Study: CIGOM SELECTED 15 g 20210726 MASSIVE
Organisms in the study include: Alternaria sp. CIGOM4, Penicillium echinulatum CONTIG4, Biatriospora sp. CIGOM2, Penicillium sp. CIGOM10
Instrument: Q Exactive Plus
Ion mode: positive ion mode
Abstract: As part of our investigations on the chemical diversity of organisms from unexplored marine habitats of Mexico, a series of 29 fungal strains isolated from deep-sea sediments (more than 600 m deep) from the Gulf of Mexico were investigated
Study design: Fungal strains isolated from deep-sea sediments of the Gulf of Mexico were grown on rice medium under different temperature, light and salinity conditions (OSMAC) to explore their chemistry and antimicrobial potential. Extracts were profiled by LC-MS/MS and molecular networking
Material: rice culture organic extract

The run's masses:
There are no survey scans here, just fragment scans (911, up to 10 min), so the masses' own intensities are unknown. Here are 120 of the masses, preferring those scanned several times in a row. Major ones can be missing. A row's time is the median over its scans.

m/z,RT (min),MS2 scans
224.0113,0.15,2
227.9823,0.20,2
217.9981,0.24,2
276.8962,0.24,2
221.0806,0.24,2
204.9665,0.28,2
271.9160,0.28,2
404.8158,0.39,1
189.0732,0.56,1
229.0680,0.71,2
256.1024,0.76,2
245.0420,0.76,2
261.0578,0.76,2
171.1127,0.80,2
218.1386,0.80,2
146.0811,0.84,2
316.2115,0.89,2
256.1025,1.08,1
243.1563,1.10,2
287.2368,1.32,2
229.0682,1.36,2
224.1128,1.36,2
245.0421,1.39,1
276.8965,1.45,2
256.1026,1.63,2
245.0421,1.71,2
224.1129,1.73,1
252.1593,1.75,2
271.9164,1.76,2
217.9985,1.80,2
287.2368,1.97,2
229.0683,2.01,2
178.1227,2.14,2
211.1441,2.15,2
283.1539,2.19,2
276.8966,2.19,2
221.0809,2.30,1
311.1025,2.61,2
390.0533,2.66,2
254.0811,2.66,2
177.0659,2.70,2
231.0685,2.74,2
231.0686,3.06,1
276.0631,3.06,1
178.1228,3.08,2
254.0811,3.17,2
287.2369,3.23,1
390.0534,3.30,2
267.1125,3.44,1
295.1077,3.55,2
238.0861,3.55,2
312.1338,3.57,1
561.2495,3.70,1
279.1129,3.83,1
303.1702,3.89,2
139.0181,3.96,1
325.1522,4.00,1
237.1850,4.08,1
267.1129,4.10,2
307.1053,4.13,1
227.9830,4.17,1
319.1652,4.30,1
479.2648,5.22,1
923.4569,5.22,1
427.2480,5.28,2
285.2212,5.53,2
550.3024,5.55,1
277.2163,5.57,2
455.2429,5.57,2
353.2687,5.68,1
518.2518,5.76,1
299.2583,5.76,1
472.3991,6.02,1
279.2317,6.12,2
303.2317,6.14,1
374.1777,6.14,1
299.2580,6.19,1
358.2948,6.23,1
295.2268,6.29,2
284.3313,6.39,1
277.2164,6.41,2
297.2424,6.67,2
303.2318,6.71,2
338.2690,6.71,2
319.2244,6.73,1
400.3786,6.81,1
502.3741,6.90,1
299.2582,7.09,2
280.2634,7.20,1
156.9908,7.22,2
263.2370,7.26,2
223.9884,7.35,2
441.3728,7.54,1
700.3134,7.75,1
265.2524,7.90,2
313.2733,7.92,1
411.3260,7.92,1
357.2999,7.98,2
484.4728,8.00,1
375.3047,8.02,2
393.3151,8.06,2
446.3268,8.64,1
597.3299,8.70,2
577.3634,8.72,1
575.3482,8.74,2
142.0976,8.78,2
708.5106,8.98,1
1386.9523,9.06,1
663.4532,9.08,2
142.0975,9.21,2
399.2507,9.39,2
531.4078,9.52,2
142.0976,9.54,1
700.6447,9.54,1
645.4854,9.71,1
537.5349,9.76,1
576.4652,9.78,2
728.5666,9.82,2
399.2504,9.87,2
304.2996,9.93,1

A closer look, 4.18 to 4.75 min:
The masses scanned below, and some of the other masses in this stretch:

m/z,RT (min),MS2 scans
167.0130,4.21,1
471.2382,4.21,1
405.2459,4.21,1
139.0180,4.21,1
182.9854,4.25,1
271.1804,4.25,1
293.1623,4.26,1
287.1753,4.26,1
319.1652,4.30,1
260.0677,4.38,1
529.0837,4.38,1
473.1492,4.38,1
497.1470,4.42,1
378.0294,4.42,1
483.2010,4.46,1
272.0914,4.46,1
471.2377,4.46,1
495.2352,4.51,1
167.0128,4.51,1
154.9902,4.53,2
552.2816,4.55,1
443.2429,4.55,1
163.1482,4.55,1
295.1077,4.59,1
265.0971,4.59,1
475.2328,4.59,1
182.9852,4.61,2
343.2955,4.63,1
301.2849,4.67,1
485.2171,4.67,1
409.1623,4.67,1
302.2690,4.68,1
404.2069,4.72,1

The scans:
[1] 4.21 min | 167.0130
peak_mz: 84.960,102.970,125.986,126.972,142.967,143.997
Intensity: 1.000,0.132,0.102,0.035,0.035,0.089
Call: Likely inorganic or metal-containing ion.

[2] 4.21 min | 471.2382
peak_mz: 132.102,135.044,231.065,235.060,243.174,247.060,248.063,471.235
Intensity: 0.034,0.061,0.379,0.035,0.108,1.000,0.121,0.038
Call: Candidate ion formulas, none certain: C19H41N2O7P2+, score 0.30.

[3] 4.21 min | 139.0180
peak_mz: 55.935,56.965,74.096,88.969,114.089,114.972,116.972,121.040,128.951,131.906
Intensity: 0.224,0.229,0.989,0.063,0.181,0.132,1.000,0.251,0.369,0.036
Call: Likely inorganic or metal-containing ion.

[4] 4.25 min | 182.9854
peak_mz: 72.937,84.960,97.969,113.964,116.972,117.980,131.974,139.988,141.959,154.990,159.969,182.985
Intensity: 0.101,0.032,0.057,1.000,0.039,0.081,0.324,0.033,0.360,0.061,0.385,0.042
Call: Likely inorganic or metal-containing ion.

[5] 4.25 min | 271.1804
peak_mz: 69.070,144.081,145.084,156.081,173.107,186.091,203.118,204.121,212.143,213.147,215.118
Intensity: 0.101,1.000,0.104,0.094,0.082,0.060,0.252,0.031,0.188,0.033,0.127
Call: Likely formula C17H22N2O ([M+H]+, ion C17H23N2O+). Class: Indoles and derivatives.
Ranked candidates for C17H22N2O [M+H]+: N-[2-[2-(3-methylbut-2-enyl)-1H-indol-3-yl]ethyl]acetamide, CC(=O)NCCc1c(CC=C(C)C)[nH]c2ccccc12 (0.17); Brocaeloid C, C=CC(C)(C)c1[nH]c2ccccc2c1CCNC(C)=O (0.05); other (0.78)
Assigned peaks: m/z 215.118 C13H15N2O+ (loss of C4H8); m/z 212.143 C15H18N+ (loss of C2H5NO); m/z 203.118 C12H15N2O+ (loss of C5H8); m/z 186.091 C12H12NO+ (loss of C5H11N); m/z 173.107 C11H13N2+ (loss of C6H10O); m/z 156.081 C11H10N+; m/z 144.081 C10H10N+; m/z 69.070 C5H9+

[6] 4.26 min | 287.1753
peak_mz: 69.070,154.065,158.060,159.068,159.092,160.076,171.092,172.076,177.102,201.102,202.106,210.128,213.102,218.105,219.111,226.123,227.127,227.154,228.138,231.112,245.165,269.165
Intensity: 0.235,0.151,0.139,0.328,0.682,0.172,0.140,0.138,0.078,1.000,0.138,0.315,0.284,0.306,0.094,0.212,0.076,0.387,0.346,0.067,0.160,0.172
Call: Likely formula C17H22N2O2 ([M+H]+, ion C17H23N2O2+).
Assigned peaks: m/z 269.165 C17H21N2O+ (loss of H2O); m/z 245.165 C15H21N2O+ (loss of C2H2O); m/z 231.112 C13H15N2O2+ (loss of C4H8); m/z 228.138 C15H18NO+ (loss of C2H5NO); m/z 227.154 C15H19N2+ (loss of C2H4O2); m/z 226.123 C15H16NO+ (loss of C2H7NO); m/z 218.105 C12H14N2O2+•; m/z 213.102 C13H13N2O+ (loss of C4H10O); m/z 210.128 C15H16N+ (loss of C2H7NO2); m/z 201.102 C12H13N2O+ (loss of C5H10O); m/z 177.102 C10H13N2O+; m/z 172.076 C11H10NO+; m/z 171.092 C11H11N2+; m/z 160.076 C10H10NO+; m/z 159.092 C10H11N2+; m/z 159.068 C10H9NO+•; m/z 158.060 C10H8NO+; m/z 154.065 C11H8N+; m/z 69.070 C5H9+

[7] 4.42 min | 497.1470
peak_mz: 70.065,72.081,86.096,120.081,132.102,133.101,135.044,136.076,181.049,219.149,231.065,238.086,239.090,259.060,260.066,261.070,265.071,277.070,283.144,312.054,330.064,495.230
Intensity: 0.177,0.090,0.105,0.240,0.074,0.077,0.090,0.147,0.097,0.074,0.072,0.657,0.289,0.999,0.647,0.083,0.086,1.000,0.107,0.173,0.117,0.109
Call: Small ions: 136.076 C8H10NO+, 133.101 C10H13+, 132.102 C6H14NO2+, 120.081 C8H10N+, 86.096 C5H12N+, 72.081 C4H10N+, 70.065 C4H8N+.

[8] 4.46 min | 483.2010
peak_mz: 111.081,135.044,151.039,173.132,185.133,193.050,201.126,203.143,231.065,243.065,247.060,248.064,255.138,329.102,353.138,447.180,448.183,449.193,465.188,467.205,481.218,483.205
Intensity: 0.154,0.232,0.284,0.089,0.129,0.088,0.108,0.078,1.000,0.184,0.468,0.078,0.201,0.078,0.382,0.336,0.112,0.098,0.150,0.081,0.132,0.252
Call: Precursor loses 2 H2O to 447.180. Small ions: 173.132 C13H17+, 111.081 C7H11O+.

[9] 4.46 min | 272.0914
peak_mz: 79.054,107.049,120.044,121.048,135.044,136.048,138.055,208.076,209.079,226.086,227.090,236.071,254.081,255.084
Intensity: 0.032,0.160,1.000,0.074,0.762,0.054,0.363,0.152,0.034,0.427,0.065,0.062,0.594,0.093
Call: Likely formula C15H13NO4 ([M+H]+, ion C15H14NO4+).
Ranked candidates for C15H13NO4 [M+H]+: 2-[[carboxy(phenyl)methyl]amino]benzoic acid, O=C(O)c1ccccc1NC(C(=O)O)c1ccccc1 (0.28); other (0.72)
Assigned peaks: m/z 254.081 C15H12NO3+ (loss of H2O); m/z 236.071 C15H10NO2+ (loss of 2 H2O); m/z 226.086 C14H12NO2+ (loss of CH2O2); m/z 208.076 C14H10NO+ (loss of CH2O2 + H2O); m/z 138.055 C7H8NO2+; m/z 135.044 C8H7O2+; m/z 120.044 C7H6NO+; m/z 107.049 C7H7O+

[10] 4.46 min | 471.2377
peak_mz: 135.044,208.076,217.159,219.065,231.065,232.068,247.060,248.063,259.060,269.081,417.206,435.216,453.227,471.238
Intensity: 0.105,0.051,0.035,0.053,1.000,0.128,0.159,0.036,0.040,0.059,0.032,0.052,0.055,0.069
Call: Likely formula C27H34O7 ([M+H]+, ion C27H35O7+).
Ranked candidates for C27H34O7 [M+H]+: Arigsugacin I, COc1ccc(-c2cc3c(c(=O)o2)CC2(O)C(C)(CCC4(O)C(C)(C)C(O)CCC24C)O3)cc1 (0.06); COc1ccc(-c2cc3c(c(=O)o2)C(O)C2C(C)(CCC4(O)C(C)(C)C(O)CCC24C)O3)cc1 (in silico) (0.04); other (0.90)
Assigned peaks: m/z 471.238 C27H35O7+ (precursor); m/z 453.227 C27H33O6+ (loss of H2O); m/z 435.216 C27H31O5+ (loss of 2 H2O); m/z 269.081 C16H13O4+; m/z 259.060 C14H11O5+; m/z 247.060 C13H11O5+; m/z 231.065 C13H11O4+; m/z 219.065 C12H11O4+; m/z 135.044 C8H7O2+

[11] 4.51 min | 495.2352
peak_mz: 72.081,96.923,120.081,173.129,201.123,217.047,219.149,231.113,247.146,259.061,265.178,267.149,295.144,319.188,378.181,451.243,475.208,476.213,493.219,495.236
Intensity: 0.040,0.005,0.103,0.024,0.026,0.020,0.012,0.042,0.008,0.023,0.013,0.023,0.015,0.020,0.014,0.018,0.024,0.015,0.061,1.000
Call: Candidate ion formulas, none certain: C25H31N6O5+, score 0.16. Small ions: 173.129 C8H17N2O2+, 120.081 C8H10N+, 72.081 C4H10N+.

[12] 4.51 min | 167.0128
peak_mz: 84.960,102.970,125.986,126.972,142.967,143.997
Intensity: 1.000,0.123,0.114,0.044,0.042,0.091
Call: Likely inorganic or metal-containing ion.

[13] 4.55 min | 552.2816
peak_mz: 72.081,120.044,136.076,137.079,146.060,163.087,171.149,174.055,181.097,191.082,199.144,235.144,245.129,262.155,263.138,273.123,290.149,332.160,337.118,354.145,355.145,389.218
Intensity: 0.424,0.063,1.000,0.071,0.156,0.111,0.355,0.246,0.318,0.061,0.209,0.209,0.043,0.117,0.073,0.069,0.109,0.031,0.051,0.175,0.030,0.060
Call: Ion formula C29H38N5O6+; adduct and structure open.
Assigned peaks: m/z 389.218 C20H29N4O4+; m/z 354.145 C19H20N3O4+; m/z 337.118 C19H17N2O4+; m/z 273.123 C15H17N2O3+; m/z 262.155 C14H20N3O2+; m/z 245.129 C14H17N2O2+; m/z 235.144 C13H19N2O2+; m/z 199.144 C10H19N2O2+; m/z 191.082 C10H11N2O2+; m/z 181.097 C9H13N2O2+; m/z 174.055 C10H8NO2+; m/z 171.149 C9H19N2O+; m/z 163.087 C9H11N2O+; m/z 146.060 C9H8NO+; m/z 136.076 C8H10NO+; m/z 120.044 C7H6NO+; m/z 72.081 C4H10N+

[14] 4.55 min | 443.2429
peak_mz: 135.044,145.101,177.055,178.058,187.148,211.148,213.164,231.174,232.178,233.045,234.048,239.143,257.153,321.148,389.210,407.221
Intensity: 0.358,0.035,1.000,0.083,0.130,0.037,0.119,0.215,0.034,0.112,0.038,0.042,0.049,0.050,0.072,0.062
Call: Likely formula C26H34O6 ([M+H]+, ion C26H35O6+).
Assigned peaks: m/z 407.221 C26H31O4+ (loss of 2 H2O); m/z 389.210 C26H29O3+ (loss of 3 H2O); m/z 257.153 C17H21O2+; m/z 239.143 C17H19O+; m/z 233.045 C12H9O5+; m/z 231.174 C16H23O+; m/z 213.164 C16H21+; m/z 187.148 C14H19+; m/z 177.055 C10H9O3+; m/z 135.044 C8H7O2+

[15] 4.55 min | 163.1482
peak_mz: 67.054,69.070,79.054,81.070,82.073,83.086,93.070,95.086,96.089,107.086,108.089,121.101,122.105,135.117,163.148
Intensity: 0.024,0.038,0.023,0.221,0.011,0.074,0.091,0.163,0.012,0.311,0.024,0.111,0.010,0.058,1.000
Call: Ion formula C12H19+; adduct and structure open.
Assigned peaks: m/z 163.148 C12H19+ (precursor); m/z 135.117 C10H15+ (loss of C2H4); m/z 121.101 C9H13+ (loss of C3H6); m/z 107.086 C8H11+ (loss of C4H8); m/z 95.086 C7H11+ (loss of C5H8); m/z 93.070 C7H9+ (loss of C5H10); m/z 83.086 C6H11+ (loss of C6H8); m/z 81.070 C6H9+ (loss of C6H10); m/z 79.054 C6H7+ (loss of C6H12); m/z 69.070 C5H9+ (loss of C7H10); m/z 67.054 C5H7+ (loss of C7H12)

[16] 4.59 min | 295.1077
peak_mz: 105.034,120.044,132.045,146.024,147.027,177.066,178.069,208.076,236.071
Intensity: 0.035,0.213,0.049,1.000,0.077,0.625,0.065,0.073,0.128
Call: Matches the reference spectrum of cyclopenin. Formula C17H14N2O3, ion [M+H]+, structure CN1C(=O)c2ccccc2NC(=O)C12OC2c1ccccc1.
Assigned peaks: m/z 236.071 C15H10NO2+ (loss of C2H5NO); m/z 208.076 C14H10NO+ (loss of C3H5NO2); m/z 177.066 C9H9N2O2+; m/z 132.045 C8H6NO+; m/z 120.044 C7H6NO+

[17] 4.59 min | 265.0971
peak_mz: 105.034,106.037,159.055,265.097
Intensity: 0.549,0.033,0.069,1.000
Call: Likely formula C16H12N2O2 ([M+H]+, ion C16H13N2O2+).
Ranked candidates for C16H12N2O2 [M+H]+: 3-phenacyl-1H-quinoxalin-2-one, O=C(Cc1nc2ccccc2[nH]c1=O)c1ccccc1 (0.35); N-[4-(5-oxazolyl)phenyl]benzamide, O=C(Nc1ccc(-c2cnco2)cc1)c1ccccc1 (0.07); other (0.58)
Assigned peaks: m/z 265.097 C16H13N2O2+ (precursor); m/z 159.055 C9H7N2O+; m/z 105.034 C7H5O+

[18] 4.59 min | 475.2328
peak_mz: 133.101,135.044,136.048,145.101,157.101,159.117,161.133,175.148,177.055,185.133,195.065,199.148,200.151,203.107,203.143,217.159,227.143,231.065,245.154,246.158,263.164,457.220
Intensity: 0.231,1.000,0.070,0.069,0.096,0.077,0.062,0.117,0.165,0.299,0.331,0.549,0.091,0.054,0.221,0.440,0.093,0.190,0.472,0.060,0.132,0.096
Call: Best ion formula, uncertain: C26H35O8+.
Assigned peaks: m/z 263.164 C16H23O3+; m/z 245.154 C16H21O2+; m/z 231.065 C13H11O4+; m/z 227.143 C16H19O+; m/z 217.159 C15H21O+; m/z 203.143 C14H19O+; m/z 203.107 C13H15O2+; m/z 199.148 C15H19+; m/z 195.065 C10H11O4+; m/z 185.133 C14H17+; m/z 177.055 C10H9O3+; m/z 175.148 C13H19+; m/z 161.133 C12H17+; m/z 159.117 C12H15+; m/z 157.101 C12H13+; m/z 145.101 C11H13+; m/z 135.044 C8H7O2+; m/z 133.101 C10H13+

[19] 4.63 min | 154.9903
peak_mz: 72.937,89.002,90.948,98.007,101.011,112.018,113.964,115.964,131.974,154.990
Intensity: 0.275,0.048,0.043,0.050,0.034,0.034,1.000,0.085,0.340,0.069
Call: Likely inorganic or metal-containing ion.

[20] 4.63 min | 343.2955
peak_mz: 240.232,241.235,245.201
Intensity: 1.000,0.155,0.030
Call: Ion formula C19H39N2O3+; adduct and structure open.
Assigned peaks: m/z 240.232 C15H30NO+

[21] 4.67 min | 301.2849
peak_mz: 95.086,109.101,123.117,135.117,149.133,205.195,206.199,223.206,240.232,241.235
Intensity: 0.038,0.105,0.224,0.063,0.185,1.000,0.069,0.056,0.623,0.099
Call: Best ion formula, uncertain: C17H37N2O2+. The call may need more than this one scan.
Ranked candidates for C17H36N2O2 [M+H]+: lauramidopropyl dimethylamine oxide, CCCCCCCCCCCC(=O)NCCC[N+](C)(C)[O-] (0.20); other (0.80)
Assigned peaks: m/z 240.232 C15H30NO+ (loss of C2H7NO); m/z 223.206 C15H27O+; m/z 205.195 C15H25+; m/z 149.133 C11H17+; m/z 135.117 C10H15+; m/z 123.117 C9H15+; m/z 109.101 C8H13+

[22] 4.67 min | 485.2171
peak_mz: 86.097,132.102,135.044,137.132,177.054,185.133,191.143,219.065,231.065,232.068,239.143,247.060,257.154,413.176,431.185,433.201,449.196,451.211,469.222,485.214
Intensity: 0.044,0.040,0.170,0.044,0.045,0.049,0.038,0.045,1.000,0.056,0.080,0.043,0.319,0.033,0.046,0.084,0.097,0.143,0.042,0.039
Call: Ion formula C27H33O8+; adduct and structure open.
Assigned peaks: m/z 485.214 C27H33O8+ (precursor); m/z 449.196 C27H29O6+ (loss of 2 H2O); m/z 431.185 C27H27O5+ (loss of 3 H2O); m/z 257.154 C17H21O2+; m/z 247.060 C13H11O5+; m/z 239.143 C17H19O+; m/z 231.065 C13H11O4+; m/z 219.065 C12H11O4+; m/z 185.133 C14H17+; m/z 177.054 C10H9O3+; m/z 137.132 C10H17+; m/z 135.044 C8H7O2+

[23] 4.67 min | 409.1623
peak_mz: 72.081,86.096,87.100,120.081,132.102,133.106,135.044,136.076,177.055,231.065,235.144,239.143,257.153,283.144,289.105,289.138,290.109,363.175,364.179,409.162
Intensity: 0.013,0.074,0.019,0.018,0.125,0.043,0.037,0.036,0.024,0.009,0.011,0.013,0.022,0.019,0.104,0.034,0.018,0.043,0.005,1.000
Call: Candidate ion formulas, none certain: C20H29N2O3S2+, score 0.10. Small ions: 136.076 C8H10NO+, 132.102 C6H14NO2+, 120.081 C8H10N+, 86.096 C5H12N+, 72.081 C4H10N+.

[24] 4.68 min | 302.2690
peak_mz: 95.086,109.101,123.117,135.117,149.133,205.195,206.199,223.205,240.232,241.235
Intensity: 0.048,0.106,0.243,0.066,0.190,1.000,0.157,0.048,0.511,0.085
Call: Best ion formula, uncertain: C17H36NO3+.
Assigned peaks: m/z 240.232 C15H30NO+ (loss of C2H6O2); m/z 223.205 C15H27O+; m/z 205.195 C15H25+; m/z 149.133 C11H17+; m/z 135.117 C10H15+; m/z 123.117 C9H15+; m/z 109.101 C8H13+; m/z 95.086 C7H11+

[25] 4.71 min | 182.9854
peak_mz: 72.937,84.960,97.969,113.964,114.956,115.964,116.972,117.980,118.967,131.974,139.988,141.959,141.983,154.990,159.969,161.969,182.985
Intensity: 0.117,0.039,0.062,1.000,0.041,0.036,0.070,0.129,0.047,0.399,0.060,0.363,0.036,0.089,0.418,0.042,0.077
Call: Likely inorganic or metal-containing ion.

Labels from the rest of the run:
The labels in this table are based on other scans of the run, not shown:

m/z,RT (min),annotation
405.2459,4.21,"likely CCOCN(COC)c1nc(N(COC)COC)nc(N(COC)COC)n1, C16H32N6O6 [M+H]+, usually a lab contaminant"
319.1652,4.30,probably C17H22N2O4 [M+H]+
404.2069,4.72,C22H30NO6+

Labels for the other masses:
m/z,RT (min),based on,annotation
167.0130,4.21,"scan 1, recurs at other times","probably an inorganic or metal-containing ion (perhaps background, or a peak's tail)"
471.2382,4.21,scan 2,not assigned
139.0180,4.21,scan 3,probably an inorganic or metal-containing ion
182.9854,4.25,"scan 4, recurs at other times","probably an inorganic or metal-containing ion (perhaps background, or a peak's tail)"
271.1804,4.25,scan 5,probably C17H22N2O [M+H]+
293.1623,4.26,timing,probably [M+Na]+ of the molecule that gives 271.1804 (C17H22N2O)
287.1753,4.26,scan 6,probably C17H22N2O2 [M+H]+
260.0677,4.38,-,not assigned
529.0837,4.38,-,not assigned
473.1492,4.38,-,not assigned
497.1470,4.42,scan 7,not assigned
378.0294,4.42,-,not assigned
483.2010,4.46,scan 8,not assigned
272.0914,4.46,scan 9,probably C15H13NO4 [M+H]+
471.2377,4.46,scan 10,probably C27H34O7 [M+H]+
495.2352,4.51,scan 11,not assigned
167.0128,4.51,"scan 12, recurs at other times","probably an inorganic or metal-containing ion (perhaps background, or a peak's tail)"
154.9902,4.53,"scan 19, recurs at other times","probably an inorganic or metal-containing ion (perhaps background, or a peak's tail)"
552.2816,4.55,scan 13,C29H38N5O6+
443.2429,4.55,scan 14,probably C26H34O6 [M+H]+
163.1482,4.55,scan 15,C12H19+
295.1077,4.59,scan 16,"putatively cyclopenin, C17H14N2O3 [M+H]+"
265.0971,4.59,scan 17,probably C16H12N2O2 [M+H]+
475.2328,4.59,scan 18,tentatively C26H35O8+
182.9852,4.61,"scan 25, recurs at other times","probably an inorganic or metal-containing ion (perhaps background, or a peak's tail)"
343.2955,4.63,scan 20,C19H39N2O3+
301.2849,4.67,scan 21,tentatively C17H37N2O2+
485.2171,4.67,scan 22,C27H33O8+
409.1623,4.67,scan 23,not assigned
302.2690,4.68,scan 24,tentatively C17H36NO3+

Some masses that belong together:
- At 4.25 min, 2 masses probably come from one molecule, C17H22N2O: 271.1804 [M+H]+ and 293.1623 [M+Na]+.